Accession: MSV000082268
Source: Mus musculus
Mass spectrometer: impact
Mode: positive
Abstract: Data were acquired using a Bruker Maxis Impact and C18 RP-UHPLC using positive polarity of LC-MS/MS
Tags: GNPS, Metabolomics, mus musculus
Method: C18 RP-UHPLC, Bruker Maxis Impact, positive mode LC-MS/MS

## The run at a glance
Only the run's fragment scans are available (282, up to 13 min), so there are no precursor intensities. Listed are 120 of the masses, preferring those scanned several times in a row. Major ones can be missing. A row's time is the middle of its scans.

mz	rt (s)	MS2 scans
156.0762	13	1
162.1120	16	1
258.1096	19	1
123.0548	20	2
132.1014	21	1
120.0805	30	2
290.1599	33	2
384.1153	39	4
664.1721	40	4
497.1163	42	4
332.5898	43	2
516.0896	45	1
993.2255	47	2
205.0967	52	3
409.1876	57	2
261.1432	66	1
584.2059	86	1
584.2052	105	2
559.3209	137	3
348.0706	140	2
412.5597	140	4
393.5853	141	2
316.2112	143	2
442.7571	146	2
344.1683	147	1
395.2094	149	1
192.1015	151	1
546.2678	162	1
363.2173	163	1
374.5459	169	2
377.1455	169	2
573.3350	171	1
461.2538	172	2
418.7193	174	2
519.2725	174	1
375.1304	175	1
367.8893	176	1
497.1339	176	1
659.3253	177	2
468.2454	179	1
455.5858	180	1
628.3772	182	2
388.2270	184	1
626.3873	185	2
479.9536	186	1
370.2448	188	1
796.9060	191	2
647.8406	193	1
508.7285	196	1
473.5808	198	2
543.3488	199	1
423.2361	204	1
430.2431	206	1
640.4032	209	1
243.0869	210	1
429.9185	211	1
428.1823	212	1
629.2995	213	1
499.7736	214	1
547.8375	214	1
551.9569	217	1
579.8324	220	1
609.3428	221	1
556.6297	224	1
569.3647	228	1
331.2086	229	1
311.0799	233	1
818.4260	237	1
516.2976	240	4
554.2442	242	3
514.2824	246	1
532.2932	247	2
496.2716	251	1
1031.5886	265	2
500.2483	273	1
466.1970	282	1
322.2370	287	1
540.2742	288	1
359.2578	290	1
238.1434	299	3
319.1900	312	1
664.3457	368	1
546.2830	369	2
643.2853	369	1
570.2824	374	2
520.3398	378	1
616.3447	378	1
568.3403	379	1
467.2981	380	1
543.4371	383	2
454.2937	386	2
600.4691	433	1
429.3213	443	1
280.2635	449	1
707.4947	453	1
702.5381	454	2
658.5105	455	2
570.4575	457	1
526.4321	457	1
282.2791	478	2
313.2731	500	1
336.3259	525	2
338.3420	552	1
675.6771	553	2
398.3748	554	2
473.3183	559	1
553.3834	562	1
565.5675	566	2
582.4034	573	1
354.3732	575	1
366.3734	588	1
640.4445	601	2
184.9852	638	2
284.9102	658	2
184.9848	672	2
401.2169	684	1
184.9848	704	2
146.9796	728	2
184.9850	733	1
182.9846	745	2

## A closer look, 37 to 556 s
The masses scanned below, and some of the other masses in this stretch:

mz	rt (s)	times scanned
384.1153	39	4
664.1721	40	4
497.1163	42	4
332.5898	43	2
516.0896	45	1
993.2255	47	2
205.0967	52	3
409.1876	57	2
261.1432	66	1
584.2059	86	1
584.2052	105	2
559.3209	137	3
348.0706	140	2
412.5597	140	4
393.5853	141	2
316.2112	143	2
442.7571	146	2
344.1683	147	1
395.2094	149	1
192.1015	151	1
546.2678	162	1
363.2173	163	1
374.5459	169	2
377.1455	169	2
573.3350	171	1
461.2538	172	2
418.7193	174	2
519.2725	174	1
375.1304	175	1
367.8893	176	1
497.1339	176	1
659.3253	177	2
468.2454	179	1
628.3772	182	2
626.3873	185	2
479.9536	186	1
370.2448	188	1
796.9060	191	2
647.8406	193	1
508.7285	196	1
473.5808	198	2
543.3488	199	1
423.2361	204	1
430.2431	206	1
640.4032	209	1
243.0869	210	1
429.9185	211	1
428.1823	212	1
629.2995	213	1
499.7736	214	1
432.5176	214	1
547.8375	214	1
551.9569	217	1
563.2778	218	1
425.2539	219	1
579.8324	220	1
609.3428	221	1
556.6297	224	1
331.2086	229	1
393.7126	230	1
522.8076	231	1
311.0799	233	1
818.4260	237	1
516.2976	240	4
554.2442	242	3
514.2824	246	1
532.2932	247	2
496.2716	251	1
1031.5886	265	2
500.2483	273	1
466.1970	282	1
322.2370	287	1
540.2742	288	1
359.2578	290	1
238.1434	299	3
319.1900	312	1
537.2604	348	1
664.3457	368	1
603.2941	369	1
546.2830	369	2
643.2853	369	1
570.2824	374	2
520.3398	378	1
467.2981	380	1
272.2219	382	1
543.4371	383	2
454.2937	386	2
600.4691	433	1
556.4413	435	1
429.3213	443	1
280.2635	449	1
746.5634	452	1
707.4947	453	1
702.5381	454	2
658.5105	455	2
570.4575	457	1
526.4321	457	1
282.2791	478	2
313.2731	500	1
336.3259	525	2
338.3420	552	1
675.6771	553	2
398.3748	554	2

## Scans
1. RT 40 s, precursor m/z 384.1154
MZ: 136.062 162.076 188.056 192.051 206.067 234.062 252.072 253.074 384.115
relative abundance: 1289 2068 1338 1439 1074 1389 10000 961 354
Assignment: Putatively S-N6-succinyladenosine (C14H17N5O8, [M+H]+): O=C(O)CC(Nc1ncnc2c1ncn2C1OC(CO)C(O)C1O)C(=O)O Regioisomers cannot be ruled out by MS2.
Assigned peaks:
- 384.115 C14H18N5O8+ (precursor)
- 252.072 C9H10N5O4+ (*n1cnc2c(NC(CC(=O)O)C(=O)O)ncnc21)
- 234.062 C9H8N5O3+
- 206.067 C8H8N5O2+
- 192.051 C7H6N5O2+
- 188.056 C8H6N5O+
- 136.062 C5H6N5+ protonated adenine

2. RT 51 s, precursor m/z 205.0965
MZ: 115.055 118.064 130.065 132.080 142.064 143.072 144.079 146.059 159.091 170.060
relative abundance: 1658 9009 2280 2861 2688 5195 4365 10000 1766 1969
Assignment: Putatively Tryptophan (C11H12N2O2, [M+H]+): NC(Cc1c[nH]c2ccccc12)C(=O)O A positional isomer or stereoisomer could give the same spectrum.
Assigned peaks:
- 170.060 C11H8NO+ (H2O + NH3 lost)
- 159.091 C10H11N2+ tryptophan immonium
- 146.059 C9H8NO+ (C2H5NO lost)
- 144.079 C10H10N+ (CH3NO2 lost)
- 143.072 C10H9N+•
- 142.064 C10H8N+ (CH5NO2 lost)
- 132.080 C9H10N+ (*Cc1c[nH]c2ccccc12)
- 130.065 C9H8N+ indolylmethyl (quinolinium)
- 118.064 C8H8N+ (*c1c[nH]c2ccccc12)
- 115.055 C9H7+ (C2H6N2O2 lost)

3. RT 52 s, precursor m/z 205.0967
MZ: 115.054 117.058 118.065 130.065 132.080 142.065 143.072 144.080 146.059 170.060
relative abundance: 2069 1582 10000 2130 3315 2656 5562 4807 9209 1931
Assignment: Level 2: Tryptophan | C11H12N2O2 | [M+H]+ | NC(Cc1c[nH]c2ccccc12)C(=O)O No standard was run, so an isomer is possible. Compound class: Indoles and derivatives.
Assigned peaks:
- 170.060 C11H8NO+ (H2O + NH3 lost)
- 146.059 C9H8NO+ (C2H5NO lost)
- 144.080 C10H10N+ (CH3NO2 lost)
- 143.072 C10H9N+•
- 142.065 C10H8N+ (CH5NO2 lost)
- 132.080 C9H10N+ (*Cc1c[nH]c2ccccc12)
- 130.065 C9H8N+ indolylmethyl (quinolinium)
- 118.065 C8H8N+ (*c1c[nH]c2ccccc12)
- 115.054 C9H7+ (C2H6N2O2 lost)

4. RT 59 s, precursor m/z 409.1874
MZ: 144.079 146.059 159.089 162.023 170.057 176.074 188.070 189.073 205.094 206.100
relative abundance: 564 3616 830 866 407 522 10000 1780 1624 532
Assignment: The ion is C22H25N4O4+.
Assigned peaks:
- 188.070 C11H10NO2+
- 146.059 C9H8NO+

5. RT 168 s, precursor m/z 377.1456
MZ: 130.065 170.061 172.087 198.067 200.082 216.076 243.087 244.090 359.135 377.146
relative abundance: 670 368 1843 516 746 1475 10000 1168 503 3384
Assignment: Best structure, with high confidence: Riboflavin, Cc1cc2nc3c(=O)[nH]c(=O)nc-3n(CC(O)C(O)C(O)CO)c2cc1C (C17H20N4O6, [M+H]+). Likely class: Pteridines and derivatives.
Candidates for C17H20N4O6 [M+H]+, with the chance of each:
- Riboflavin, Cc1cc2nc3c(=O)[nH]c(=O)nc-3n(CC(O)C(O)C(O)CO)c2cc1C, p=93%
- not listed, p=7%
Assigned peaks:
- 377.146 C17H21N4O6+ (precursor)
- 359.135 C17H19N4O5+ (H2O lost)
- 243.087 C12H11N4O2+ (*n1c2nc(=O)[nH]c(=O)c-2nc2cc(C)c(C)cc21)
- 216.076 C11H10N3O2+
- 200.082 C11H10N3O+
- 172.087 C10H10N3+
- 130.065 C9H8N+

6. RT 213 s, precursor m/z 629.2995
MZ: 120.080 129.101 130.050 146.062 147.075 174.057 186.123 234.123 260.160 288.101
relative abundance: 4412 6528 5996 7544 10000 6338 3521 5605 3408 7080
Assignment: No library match. No formula scored well. Small ions: 147.075 C5H11N2O3+, 130.050 C5H8NO3+, 120.080 C8H10N+. Possible markers: 120.080 (phenylalanine immonium).

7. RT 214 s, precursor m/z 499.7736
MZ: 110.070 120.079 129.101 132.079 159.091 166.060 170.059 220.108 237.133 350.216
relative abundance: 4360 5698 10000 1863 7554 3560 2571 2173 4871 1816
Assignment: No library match. No formula scored well. Small ions: 159.091 C10H11N2+, 110.070 C5H8N3+. Possible markers: 159.091 (tryptophan immonium), 110.070 (histidine immonium).

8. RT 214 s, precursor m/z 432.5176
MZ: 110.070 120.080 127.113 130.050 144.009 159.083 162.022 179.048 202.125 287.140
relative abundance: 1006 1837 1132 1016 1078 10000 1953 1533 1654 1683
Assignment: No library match. No formula scored well. Small ions: 130.050 C5H8NO3+, 120.080 C8H10N+. Possible markers: 120.080 (phenylalanine immonium).

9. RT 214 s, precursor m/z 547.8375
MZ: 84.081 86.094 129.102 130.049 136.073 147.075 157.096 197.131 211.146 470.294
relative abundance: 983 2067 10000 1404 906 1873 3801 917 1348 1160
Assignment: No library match. No formula scored well. Small ions: 147.075 C5H11N2O3+, 130.049 C5H8NO3+, 129.102 C6H13N2O+, 84.081 C5H10N+.

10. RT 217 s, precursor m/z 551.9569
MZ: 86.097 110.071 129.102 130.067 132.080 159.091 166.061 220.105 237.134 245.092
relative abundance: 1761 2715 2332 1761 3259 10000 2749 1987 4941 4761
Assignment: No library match. No formula scored well. Small ions: 159.091 C10H11N2+, 132.080 C9H10N+, 110.071 C5H8N3+. Possible markers: 159.091 (tryptophan immonium), 110.071 (histidine immonium).

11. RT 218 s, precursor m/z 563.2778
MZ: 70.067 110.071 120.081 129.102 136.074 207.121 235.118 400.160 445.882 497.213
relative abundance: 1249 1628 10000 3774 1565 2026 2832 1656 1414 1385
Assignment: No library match. No formula scored well. Small ions: 129.102 C6H13N2O+, 120.081 C8H10N+, 110.071 C5H8N3+. Possible markers: 120.081 (phenylalanine immonium), 110.071 (histidine immonium).

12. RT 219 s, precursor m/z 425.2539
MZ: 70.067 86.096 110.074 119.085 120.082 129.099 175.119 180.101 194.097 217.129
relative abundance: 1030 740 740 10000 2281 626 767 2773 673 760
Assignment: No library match. No formula scored well. Small ions: 119.085 C9H11+, 86.096 C5H12N+.

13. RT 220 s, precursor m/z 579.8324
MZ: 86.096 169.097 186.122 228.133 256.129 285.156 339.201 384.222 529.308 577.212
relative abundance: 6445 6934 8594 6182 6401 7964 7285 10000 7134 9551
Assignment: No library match. No formula scored well. Small ions: 86.096 C5H12N+. Possible markers: 86.096 (leucine or isoleucine immonium).

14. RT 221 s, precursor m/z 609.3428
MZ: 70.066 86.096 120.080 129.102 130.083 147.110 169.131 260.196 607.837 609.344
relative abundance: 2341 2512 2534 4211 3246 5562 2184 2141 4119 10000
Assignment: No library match. No formula scored well. Small ions: 129.102 C6H13N2O+, 120.080 C8H10N+, 86.096 C5H12N+. Possible markers: 120.080 (phenylalanine immonium), 86.096 (leucine or isoleucine immonium).

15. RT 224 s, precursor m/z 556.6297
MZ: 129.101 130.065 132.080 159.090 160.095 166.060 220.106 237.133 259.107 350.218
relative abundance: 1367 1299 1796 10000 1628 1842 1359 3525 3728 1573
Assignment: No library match. No formula scored well. Small ions: 159.090 C10H11N2+, 132.080 C9H10N+, 130.065 C9H8N+. Possible markers: 159.090 (tryptophan immonium).

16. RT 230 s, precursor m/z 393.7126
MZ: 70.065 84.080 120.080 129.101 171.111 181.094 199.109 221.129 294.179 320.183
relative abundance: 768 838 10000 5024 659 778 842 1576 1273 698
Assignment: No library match. No formula scored well. Small ions: 120.080 C8H10N+, 84.080 C5H10N+, 70.065 C4H8N+. Possible markers: 120.080 (phenylalanine immonium).

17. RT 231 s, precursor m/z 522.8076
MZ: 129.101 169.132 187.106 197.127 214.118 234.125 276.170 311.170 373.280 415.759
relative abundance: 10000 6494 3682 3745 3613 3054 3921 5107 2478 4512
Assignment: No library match. No formula scored well.

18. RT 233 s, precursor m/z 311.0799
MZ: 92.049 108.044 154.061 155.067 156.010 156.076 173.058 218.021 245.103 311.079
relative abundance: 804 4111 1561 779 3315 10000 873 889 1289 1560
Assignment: Likely Sulfadimethoxine, COc1cc(NS(=O)(=O)c2ccc(N)cc2)nc(OC)n1 (C12H14N4O4S, [M+H]+).
Candidates for C12H14N4O4S [M+H]+, with the chance of each:
- Sulfadimethoxine, COc1cc(NS(=O)(=O)c2ccc(N)cc2)nc(OC)n1, p=78%
- sulphamoprine, COc1cc(OC)nc(NS(=O)(=O)c2ccc(N)cc2)n1, p=9%
- Sulfadoxine, COc1ncnc(NS(=O)(=O)c2ccc(N)cc2)c1OC, p=5%
- not listed, p=8%
Assigned peaks:
- 311.079 C12H15N4O4S+ (precursor)
- 245.103 C12H13N4O2+ (H2O2S lost)
- 218.021 C6H8N3O4S+ (*S(=O)(=O)Nc1cc(OC)nc(OC)n1)
- 156.076 C6H10N3O2+ (*Nc1cc(OC)nc(OC)n1)
- 154.061 C6H8N3O2+ (*Nc1cc(OC)nc(OC)n1)
- 108.044 C6H6NO+
- 92.049 C6H6N+ (*c1ccc(N)cc1)

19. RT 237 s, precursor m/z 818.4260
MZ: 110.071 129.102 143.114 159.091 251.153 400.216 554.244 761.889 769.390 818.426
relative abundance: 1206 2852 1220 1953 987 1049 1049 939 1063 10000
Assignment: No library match. No formula scored well. Small ions: 159.091 C10H11N2+, 110.071 C5H8N3+. Possible markers: 159.091 (tryptophan immonium), 110.071 (histidine immonium).

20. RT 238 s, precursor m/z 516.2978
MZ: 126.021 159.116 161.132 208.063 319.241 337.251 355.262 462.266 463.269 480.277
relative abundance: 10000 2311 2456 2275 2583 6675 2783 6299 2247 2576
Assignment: C26H46NO7S+; most likely C26H45NO7S as [M+H]+. No structure assigned. Likely class: Steroids and steroid derivatives.
Assigned peaks:
- 480.277 C26H42NO5S+ (2 H2O lost)
- 462.266 C26H40NO4S+ (3 H2O lost)
- 355.262 C24H35O2+
- 337.251 C24H33O+
- 319.241 C24H31+
- 208.063 C7H14NO4S+
- 161.132 C12H17+
- 159.116 C12H15+
- 126.021 C2H8NO3S+

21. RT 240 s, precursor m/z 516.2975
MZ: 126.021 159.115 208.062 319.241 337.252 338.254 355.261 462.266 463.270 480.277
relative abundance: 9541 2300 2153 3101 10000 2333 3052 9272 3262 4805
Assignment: Neutral formula C26H45NO7S ([M+H]+); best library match taurohyocholic acid, SMILES CC(CCC(=O)NCCS(=O)(=O)O)C1CCC2C3C(O)C(O)C4CC(O)CCC4(C)C3CCC12C.
Assigned peaks:
- 480.277 C26H42NO5S+ (2 H2O lost)
- 462.266 C26H40NO4S+ (3 H2O lost)
- 355.261 C24H35O2+
- 337.252 C24H33O+
- 319.241 C24H31+
- 208.062 C7H14NO4S+ (*C(C)CCC(=O)NCCS(=O)(=O)O)
- 159.115 C12H15+
- 126.021 C2H8NO3S+

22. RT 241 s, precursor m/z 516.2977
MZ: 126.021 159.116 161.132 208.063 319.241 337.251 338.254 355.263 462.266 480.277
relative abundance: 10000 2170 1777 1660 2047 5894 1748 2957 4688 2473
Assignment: C26H46NO7S+; most likely C26H45NO7S as [M+H]+. No structure assigned. Likely class: Steroids and steroid derivatives.
Assigned peaks:
- 480.277 C26H42NO5S+ (2 H2O lost)
- 462.266 C26H40NO4S+ (3 H2O lost)
- 355.263 C24H35O2+
- 337.251 C24H33O+
- 319.241 C24H31+
- 208.063 C7H14NO4S+
- 161.132 C12H17+
- 159.116 C12H15+
- 126.021 C2H8NO3S+

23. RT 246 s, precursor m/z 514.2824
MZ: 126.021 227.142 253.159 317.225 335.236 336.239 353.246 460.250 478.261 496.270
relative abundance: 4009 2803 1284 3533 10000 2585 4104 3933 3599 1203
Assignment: Likely 7-oxo-taurodeoxycholate, CC(CCC(=O)NCCS(=O)(=O)O)C1CCC2C3C(=O)CC4CC(O)CCC4(C)C3CC(O)C12C (C26H43NO7S, [M+H]+). Likely class: Steroids and steroid derivatives.
Candidates for C26H43NO7S [M+H]+, with the chance of each:
- 7-oxo-taurodeoxycholate, CC(CCC(=O)NCCS(=O)(=O)O)C1CCC2C3C(=O)CC4CC(O)CCC4(C)C3CC(O)C12C, p=70%
- not listed, p=30%
Assigned peaks:
- 496.270 C26H42NO6S+ (H2O lost)
- 478.261 C26H40NO5S+ (2 H2O lost)
- 460.250 C26H38NO4S+ (3 H2O lost)
- 353.246 C24H33O2+
- 335.236 C24H31O+
- 317.225 C24H29+
- 253.159 C18H21O+
- 227.142 C16H19O+
- 126.021 C2H8NO3S+

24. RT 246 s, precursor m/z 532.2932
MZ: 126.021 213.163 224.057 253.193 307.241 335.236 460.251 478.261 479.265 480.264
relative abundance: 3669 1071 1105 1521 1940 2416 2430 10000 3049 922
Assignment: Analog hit: a known compound | CC(CCC(O)C(C)C(=O)NCCS(=O)(=O)O)C1CCC2C3C(O)CC4CC(O)CCC4(C)C3CC(O)C12C | [M+H]+ | delta -42.0470 | -C3H6. (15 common, 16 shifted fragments) So [M+H]+ of C26H45NO8S. Treat the relationship as a lead only.
Assigned peaks:
- 478.261 C26H40NO5S+ (3 H2O lost)
- 460.251 C26H38NO4S+
- 335.236 C24H31O+
- 307.241 C23H31+
- 253.193 C19H25+
- 213.163 C16H21+
- 126.021 C2H8NO3S+

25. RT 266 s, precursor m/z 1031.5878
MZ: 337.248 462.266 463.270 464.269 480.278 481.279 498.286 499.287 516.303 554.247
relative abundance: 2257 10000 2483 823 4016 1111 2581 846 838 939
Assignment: The ion is C52H91N2O14S2+. Likely class: Steroids and steroid derivatives.
Assigned peaks:
- 337.248 C19H33N2O3+

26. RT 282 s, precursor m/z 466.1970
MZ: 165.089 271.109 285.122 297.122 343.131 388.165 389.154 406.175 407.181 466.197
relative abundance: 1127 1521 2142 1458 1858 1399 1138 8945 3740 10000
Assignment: C25H28N3O6+; most likely C25H27N3O6 as [M+H]+. No structure assigned. Likely class: Tetrapyrroles and derivatives.
Assigned peaks:
- 466.197 C25H28N3O6+ (precursor)
- 406.175 C23H24N3O4+ (C2H4O2 lost)
- 388.165 C23H22N3O3+ (C2H6O3 lost)
- 343.131 C23H19O3+
- 297.122 C17H17N2O3+
- 285.122 C16H17N2O3+
- 271.109 C18H13N3+•
- 165.089 C8H11N3O+•

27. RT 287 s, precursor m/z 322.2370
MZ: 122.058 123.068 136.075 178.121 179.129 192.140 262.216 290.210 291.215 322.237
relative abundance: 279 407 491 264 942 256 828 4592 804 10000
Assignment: Tentatively methyl 12-(5-hydroxy-6-methyl-2-pyridinyl)dodecanoate, COC(=O)CCCCCCCCCCCc1ccc(O)c(C)n1 or a related isomer (C19H31NO3, [M+H]+).
Candidates for C19H31NO3 [M+H]+, with the chance of each:
- methyl 12-(5-hydroxy-6-methyl-2-pyridinyl)dodecanoate, COC(=O)CCCCCCCCCCCc1ccc(O)c(C)n1, p=27%
- not listed, p=73%
Assigned peaks:
- 322.237 C19H32NO3+ (precursor)
- 290.210 C18H28NO2+ (CH4O lost)
- 262.216 C17H28NO+ (C2H4O2 lost)
- 179.129 C11H17NO+•
- 178.121 C11H16NO+
- 136.075 C8H10NO+

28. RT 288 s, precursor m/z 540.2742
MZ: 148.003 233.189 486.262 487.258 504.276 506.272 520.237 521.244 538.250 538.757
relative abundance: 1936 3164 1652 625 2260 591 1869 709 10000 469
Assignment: Tentative composition C26H42N3O7S+. A better scan would help confirm this.

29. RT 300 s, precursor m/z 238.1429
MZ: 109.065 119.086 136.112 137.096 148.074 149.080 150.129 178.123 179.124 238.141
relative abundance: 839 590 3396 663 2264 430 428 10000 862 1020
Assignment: C13H20NO3+; most likely C13H19NO3 as [M+H]+. No structure assigned.
Assigned peaks:
- 238.141 C13H20NO3+ (precursor)
- 178.123 C11H16NO+ (C2H4O2 lost)
- 137.096 C9H13O+
- 136.112 C9H14N+
- 119.086 C9H11+
- 109.065 C7H9O+

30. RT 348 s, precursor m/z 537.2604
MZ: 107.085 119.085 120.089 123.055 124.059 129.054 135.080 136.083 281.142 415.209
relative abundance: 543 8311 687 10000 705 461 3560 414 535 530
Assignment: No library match. No formula scored well. Small ions: 135.080 C9H11O+, 119.085 C9H11+, 107.085 C8H11+.

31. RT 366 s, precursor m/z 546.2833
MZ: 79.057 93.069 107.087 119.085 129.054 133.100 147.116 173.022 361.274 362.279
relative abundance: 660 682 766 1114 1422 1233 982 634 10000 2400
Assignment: The ion is C26H45NO9P+. Likely class: Glycerophospholipids.
Assigned peaks:
- 361.274 C23H37O3+
- 147.116 C11H15+
- 133.100 C10H13+
- 129.054 C6H9O3+
- 119.085 C9H11+
- 93.069 C7H9+

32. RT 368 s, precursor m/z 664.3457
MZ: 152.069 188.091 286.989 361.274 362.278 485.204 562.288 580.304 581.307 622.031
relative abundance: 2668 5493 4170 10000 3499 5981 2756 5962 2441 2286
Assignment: C31H55NO12P+; most likely C31H54NO12P as [M+H]+. No structure assigned.
Candidates for C31H54NO12P [M+H]+, with the chance of each:
- CCCCCC=CCC=CCC=CCC=CCCCC(=O)OC(CO)COP(=O)(O)OCCNCC1(O)OCC(O)C(O)C1O (in silico), p=13%
- CCCCCC=CCC=CCC=CCC=CCCCC(=O)OCC(O)COP(=O)(O)OCCNCC1(O)OCC(O)C(O)C1O (in silico), p=6%
- not listed, p=81%
Assigned peaks:
- 580.304 C30H47NO8P+
- 361.274 C23H37O3+
- 188.091 C8H14NO4+
- 152.069 C8H10NO2+

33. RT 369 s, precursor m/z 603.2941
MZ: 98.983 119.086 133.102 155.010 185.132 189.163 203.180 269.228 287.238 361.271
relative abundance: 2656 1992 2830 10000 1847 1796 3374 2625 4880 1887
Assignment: Tentative composition C29H48O11P+.
Assigned peaks:
- 361.271 C23H37O3+
- 287.238 C20H31O+
- 189.163 C14H21+
- 185.132 C14H17+
- 155.010 C3H8O5P+
- 133.102 C10H13+
- 119.086 C9H11+
- 98.983 H4O4P+

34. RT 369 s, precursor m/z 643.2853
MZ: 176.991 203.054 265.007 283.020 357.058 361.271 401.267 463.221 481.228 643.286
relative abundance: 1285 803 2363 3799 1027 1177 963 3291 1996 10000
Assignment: A weak lead: LPI 20:4, C29H49O12P, [M+Na]+.
Assigned peaks:
- 643.286 C29H49NaO12P+ (precursor)
- 463.221 C23H37NaO6P+
- 357.058 C11H18O11P+
- 265.007 C6H11NaO8P+
- 203.054 C8H11O6+
- 176.991 C3H7NaO5P+

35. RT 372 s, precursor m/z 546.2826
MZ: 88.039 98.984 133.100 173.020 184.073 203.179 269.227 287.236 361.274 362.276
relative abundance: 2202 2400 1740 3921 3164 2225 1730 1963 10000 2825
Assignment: A weak lead: LPS 20:4, C26H44NO9P, [M+H]+.
Assigned peaks:
- 361.274 C23H37O3+
- 287.236 C20H31O+
- 269.227 C20H29+
- 203.179 C15H23+
- 184.073 C5H15NO4P+
- 173.020 C3H10O6P+
- 133.100 C10H13+
- 98.984 H4O4P+
- 88.039 C3H6NO2+

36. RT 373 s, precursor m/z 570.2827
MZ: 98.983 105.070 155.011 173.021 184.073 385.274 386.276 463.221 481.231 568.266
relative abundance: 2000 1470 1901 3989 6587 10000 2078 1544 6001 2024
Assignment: Probably LPS 22:6, C28H44NO9P, as [M+H]+.
Assigned peaks:
- 481.231 C25H38O7P+ (C3H7NO2 lost)
- 463.221 C25H36O6P+
- 385.274 C25H37O3+
- 184.073 C5H15NO4P+
- 173.021 C3H10O6P+
- 105.070 C8H9+
- 98.983 H4O4P+

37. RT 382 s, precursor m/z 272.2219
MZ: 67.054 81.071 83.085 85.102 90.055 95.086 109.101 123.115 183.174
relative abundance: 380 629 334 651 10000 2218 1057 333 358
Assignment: Level 2: C15H29NO3 | [M+H]+ | CCCCCCCCCCCC(=O)NC(C)C(=O)O The spectrum does not separate it from N-Dodecanoyl-N-methylglycine.
Assigned peaks:
- 183.174 C12H23O+ (C3H7NO2 lost)
- 109.101 C8H13+
- 95.086 C7H11+
- 90.055 C3H8NO2+
- 85.102 C6H13+
- 83.085 C6H11+

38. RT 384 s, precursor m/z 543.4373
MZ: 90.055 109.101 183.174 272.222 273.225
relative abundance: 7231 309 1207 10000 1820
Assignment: Appears at about the same time as scan 37, and the two masses fit one molecule, C15H29NO3, as [M+H]+ there and [2M+H]+ here. That would make the ion C30H59N2O6+.
Assigned peaks:
- 272.222 C15H30NO3+
- 183.174 C12H23O+
- 90.055 C3H8NO2+

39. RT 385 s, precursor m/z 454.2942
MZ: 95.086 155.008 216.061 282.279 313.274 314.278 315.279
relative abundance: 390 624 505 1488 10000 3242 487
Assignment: [M+H]+ of LPE 16:0, C21H44NO7P (rule-based lipid annotation). The spectrum gives chain length, not branching or attachment site.
Assigned peaks:
- 313.274 C19H37O3+
- 282.279 C18H36NO+
- 216.061 C5H15NO6P+

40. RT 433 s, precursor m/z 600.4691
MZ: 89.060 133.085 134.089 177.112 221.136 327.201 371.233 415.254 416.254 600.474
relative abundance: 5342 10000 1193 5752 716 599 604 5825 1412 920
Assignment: [M+NH4]+ of C30H62O10; probably Polidocanol, CCCCCCCCCCCCOCCOCCOCCOCCOCCOCCOCCOCCOCCO or a near isomer. Likely class: Organooxygen compounds.
Assigned peaks:
- 415.254 C18H39O10+
- 327.201 C14H31O8+
- 177.112 C8H17O4+
- 133.085 C6H13O3+
- 89.060 C4H9O2+

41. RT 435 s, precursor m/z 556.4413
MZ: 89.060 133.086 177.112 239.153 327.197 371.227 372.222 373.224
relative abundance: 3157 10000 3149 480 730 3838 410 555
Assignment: [M+NH4]+ of C28H58O9; probably Octaethylene glycol monododecyl ether, CCCCCCCCCCCCOCCOCCOCCOCCOCCOCCOCCOCCO or a near isomer.
Assigned peaks:
- 372.222 C15H34NO9+
- 371.227 C16H35O9+
- 177.112 C8H17O4+
- 133.086 C6H13O3+
- 89.060 C4H9O2+

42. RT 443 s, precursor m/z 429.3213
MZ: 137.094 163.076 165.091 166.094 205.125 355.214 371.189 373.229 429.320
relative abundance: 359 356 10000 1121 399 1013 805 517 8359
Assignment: Tentative composition C24H45O6+. A better scan would help confirm this.
Assigned peaks:
- 429.320 C24H45O6+ (precursor)
- 165.091 C10H13O2+

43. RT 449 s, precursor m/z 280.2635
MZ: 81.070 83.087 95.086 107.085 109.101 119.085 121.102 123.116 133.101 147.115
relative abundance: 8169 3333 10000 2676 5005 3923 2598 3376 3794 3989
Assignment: The ion is C18H34NO+.
Assigned peaks:
- 133.101 C10H13+
- 123.116 C9H15+
- 119.085 C9H11+
- 109.101 C8H13+
- 107.085 C8H11+
- 81.070 C6H9+

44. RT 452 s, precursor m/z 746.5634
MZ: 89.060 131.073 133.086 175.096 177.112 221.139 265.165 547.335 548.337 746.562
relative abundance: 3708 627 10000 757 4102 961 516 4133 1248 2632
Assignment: Tentative composition C37H80NO13+. Likely class: Organooxygen compounds.
Candidates for C37H76O13 [M+NH4]+, with the chance of each:
- CCCCCCCCCCCCCOCCOCCOCCOCCOCCOCCOCCOCCOCCOCCOCCOCCO, p=16%
- CCCCCCCCCCCC(C)OCCOCCOCCOCCOCCOCCOCCOCCOCCOCCOCCOCCO (in silico), p=6%
- not listed, p=78%
Assigned peaks:
- 746.562 C37H80NO13+ (precursor)
- 265.165 C12H25O6+
- 221.139 C10H21O5+
- 177.112 C8H17O4+
- 175.096 C8H15O4+
- 133.086 C6H13O3+
- 89.060 C4H9O2+

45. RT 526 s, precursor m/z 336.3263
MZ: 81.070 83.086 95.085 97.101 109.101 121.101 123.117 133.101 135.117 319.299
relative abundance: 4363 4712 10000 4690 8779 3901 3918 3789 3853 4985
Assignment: C22H42NO+; most likely C22H41NO as [M+H]+. No structure assigned.
Assigned peaks:
- 319.299 C22H39O+ (NH3 lost)
- 135.117 C10H15+
- 133.101 C10H13+
- 123.117 C9H15+
- 121.101 C9H13+
- 109.101 C8H13+
- 97.101 C7H13+
- 95.085 C7H11+
- 83.086 C6H11+
- 81.070 C6H9+

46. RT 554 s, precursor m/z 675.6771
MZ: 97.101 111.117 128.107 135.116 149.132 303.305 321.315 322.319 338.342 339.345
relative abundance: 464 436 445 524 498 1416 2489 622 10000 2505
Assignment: The ion is C44H87N2O2+. Likely class: Fatty Acyls.
Assigned peaks:
- 338.342 C22H44NO+
- 321.315 C22H41O+
- 303.305 C22H39+
- 149.132 C11H17+
- 135.116 C10H15+
- 128.107 C7H14NO+
- 111.117 C8H15+
- 97.101 C7H13+

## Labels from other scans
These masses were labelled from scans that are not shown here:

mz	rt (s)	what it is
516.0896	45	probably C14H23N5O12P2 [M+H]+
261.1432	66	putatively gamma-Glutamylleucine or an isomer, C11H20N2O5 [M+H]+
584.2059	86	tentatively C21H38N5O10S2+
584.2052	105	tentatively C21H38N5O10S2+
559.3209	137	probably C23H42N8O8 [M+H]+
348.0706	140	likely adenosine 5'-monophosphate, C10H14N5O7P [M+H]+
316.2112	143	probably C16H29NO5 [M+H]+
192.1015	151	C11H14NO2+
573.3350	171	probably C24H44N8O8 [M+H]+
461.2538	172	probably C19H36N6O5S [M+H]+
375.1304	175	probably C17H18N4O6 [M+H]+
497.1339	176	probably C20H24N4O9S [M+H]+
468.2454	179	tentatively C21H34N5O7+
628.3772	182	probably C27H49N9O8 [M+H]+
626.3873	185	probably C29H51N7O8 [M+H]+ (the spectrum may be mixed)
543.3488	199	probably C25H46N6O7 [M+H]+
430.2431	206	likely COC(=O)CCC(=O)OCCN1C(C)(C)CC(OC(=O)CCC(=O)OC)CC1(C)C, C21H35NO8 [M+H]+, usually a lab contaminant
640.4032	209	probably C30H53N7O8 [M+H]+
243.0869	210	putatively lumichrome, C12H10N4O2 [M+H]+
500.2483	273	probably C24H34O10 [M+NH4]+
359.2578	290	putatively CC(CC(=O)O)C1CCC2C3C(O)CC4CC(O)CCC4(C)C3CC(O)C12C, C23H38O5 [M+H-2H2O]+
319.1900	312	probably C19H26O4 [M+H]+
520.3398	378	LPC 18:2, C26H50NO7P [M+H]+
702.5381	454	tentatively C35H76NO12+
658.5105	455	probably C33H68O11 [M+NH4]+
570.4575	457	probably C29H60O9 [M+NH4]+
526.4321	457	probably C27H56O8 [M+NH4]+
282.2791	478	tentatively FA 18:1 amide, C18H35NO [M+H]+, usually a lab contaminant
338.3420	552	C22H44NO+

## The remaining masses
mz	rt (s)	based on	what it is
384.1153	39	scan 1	putatively S-N6-succinyladenosine, C14H17N5O8 [M+H]+
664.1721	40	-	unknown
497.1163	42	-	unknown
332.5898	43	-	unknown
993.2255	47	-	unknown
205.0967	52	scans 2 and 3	putatively Tryptophan, C11H12N2O2 [M+H]+
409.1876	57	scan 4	C22H25N4O4+
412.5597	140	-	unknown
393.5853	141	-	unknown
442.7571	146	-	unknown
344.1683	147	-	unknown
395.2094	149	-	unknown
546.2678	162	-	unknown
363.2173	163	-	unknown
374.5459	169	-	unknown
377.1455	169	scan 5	Riboflavin, C17H20N4O6 [M+H]+
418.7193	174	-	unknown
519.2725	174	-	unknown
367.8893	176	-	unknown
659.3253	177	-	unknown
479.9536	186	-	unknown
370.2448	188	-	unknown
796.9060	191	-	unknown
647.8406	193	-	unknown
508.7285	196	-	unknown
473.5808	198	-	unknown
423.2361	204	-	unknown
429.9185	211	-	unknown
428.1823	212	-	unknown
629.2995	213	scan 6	unknown
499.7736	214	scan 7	unknown
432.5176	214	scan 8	unknown
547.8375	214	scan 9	unknown
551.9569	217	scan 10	unknown
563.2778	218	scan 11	unknown
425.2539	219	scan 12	unknown
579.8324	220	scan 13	unknown
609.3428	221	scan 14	unknown
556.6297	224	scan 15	unknown
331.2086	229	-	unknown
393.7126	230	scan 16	unknown
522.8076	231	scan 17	unknown
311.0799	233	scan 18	likely Sulfadimethoxine, C12H14N4O4S [M+H]+, often an added standard
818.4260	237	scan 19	unknown
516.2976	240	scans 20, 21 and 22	putatively taurohyocholic acid, C26H45NO7S [M+H]+
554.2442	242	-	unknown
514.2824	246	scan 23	likely 7-oxo-taurodeoxycholate, C26H43NO7S [M+H]+
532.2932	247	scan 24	probably C26H45NO8S [M+H]+
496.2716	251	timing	probably [M+H-H2O]+ of the molecule that gives 514.2824 (likely 7-oxo-taurodeoxycholate)
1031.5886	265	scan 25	C52H91N2O14S2+
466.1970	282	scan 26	probably C25H27N3O6 [M+H]+
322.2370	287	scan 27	tentatively methyl 12-(5-hydroxy-6-methyl-2-pyridinyl)dodecanoate or an isomer, C19H31NO3 [M+H]+
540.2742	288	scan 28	tentatively C26H42N3O7S+
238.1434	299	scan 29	probably C13H19NO3 [M+H]+
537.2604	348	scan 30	unknown
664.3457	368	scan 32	probably C31H54NO12P [M+H]+
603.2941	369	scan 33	tentatively C29H48O11P+
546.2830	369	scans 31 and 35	tentatively LPS 20:4, C26H44NO9P [M+H]+
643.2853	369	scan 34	tentatively LPI 20:4, C29H49O12P [M+Na]+
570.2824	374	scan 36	likely LPS 22:6, C28H44NO9P [M+H]+
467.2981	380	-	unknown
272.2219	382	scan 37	putatively CCCCCCCCCCCC(=O)NC(C)C(=O)O or an isomer, C15H29NO3 [M+H]+
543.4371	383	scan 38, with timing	probably [2M+H]+ of the molecule that gives 272.2219 (putatively CCCCCCCCCCCC(=O)NC(C)C(=O)O or an isomer)
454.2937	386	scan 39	LPE 16:0, C21H44NO7P [M+H]+
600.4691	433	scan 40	likely Polidocanol or an isomer, C30H62O10 [M+NH4]+, usually a lab contaminant
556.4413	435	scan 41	likely Octaethylene glycol monododecyl ether or an isomer, C28H58O9 [M+NH4]+, usually a lab contaminant
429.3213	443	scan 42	tentatively C24H45O6+
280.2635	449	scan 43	C18H34NO+
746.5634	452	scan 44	tentatively C37H80NO13+
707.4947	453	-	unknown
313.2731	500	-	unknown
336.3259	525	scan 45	probably C22H41NO [M+H]+
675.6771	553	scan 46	C44H87N2O2+
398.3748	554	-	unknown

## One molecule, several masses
- At 246 s, 2 masses probably come from one molecule, likely 7-oxo-taurodeoxycholate (C26H43NO7S): 514.2824 [M+H]+ and 496.2716 [M+H-H2O]+.
- At 382 s, 2 masses probably come from one molecule, putatively CCCCCCCCCCCC(=O)NC(C)C(=O)O or an isomer (C15H29NO3): 272.2219 [M+H]+ and 543.4371 [2M+H]+.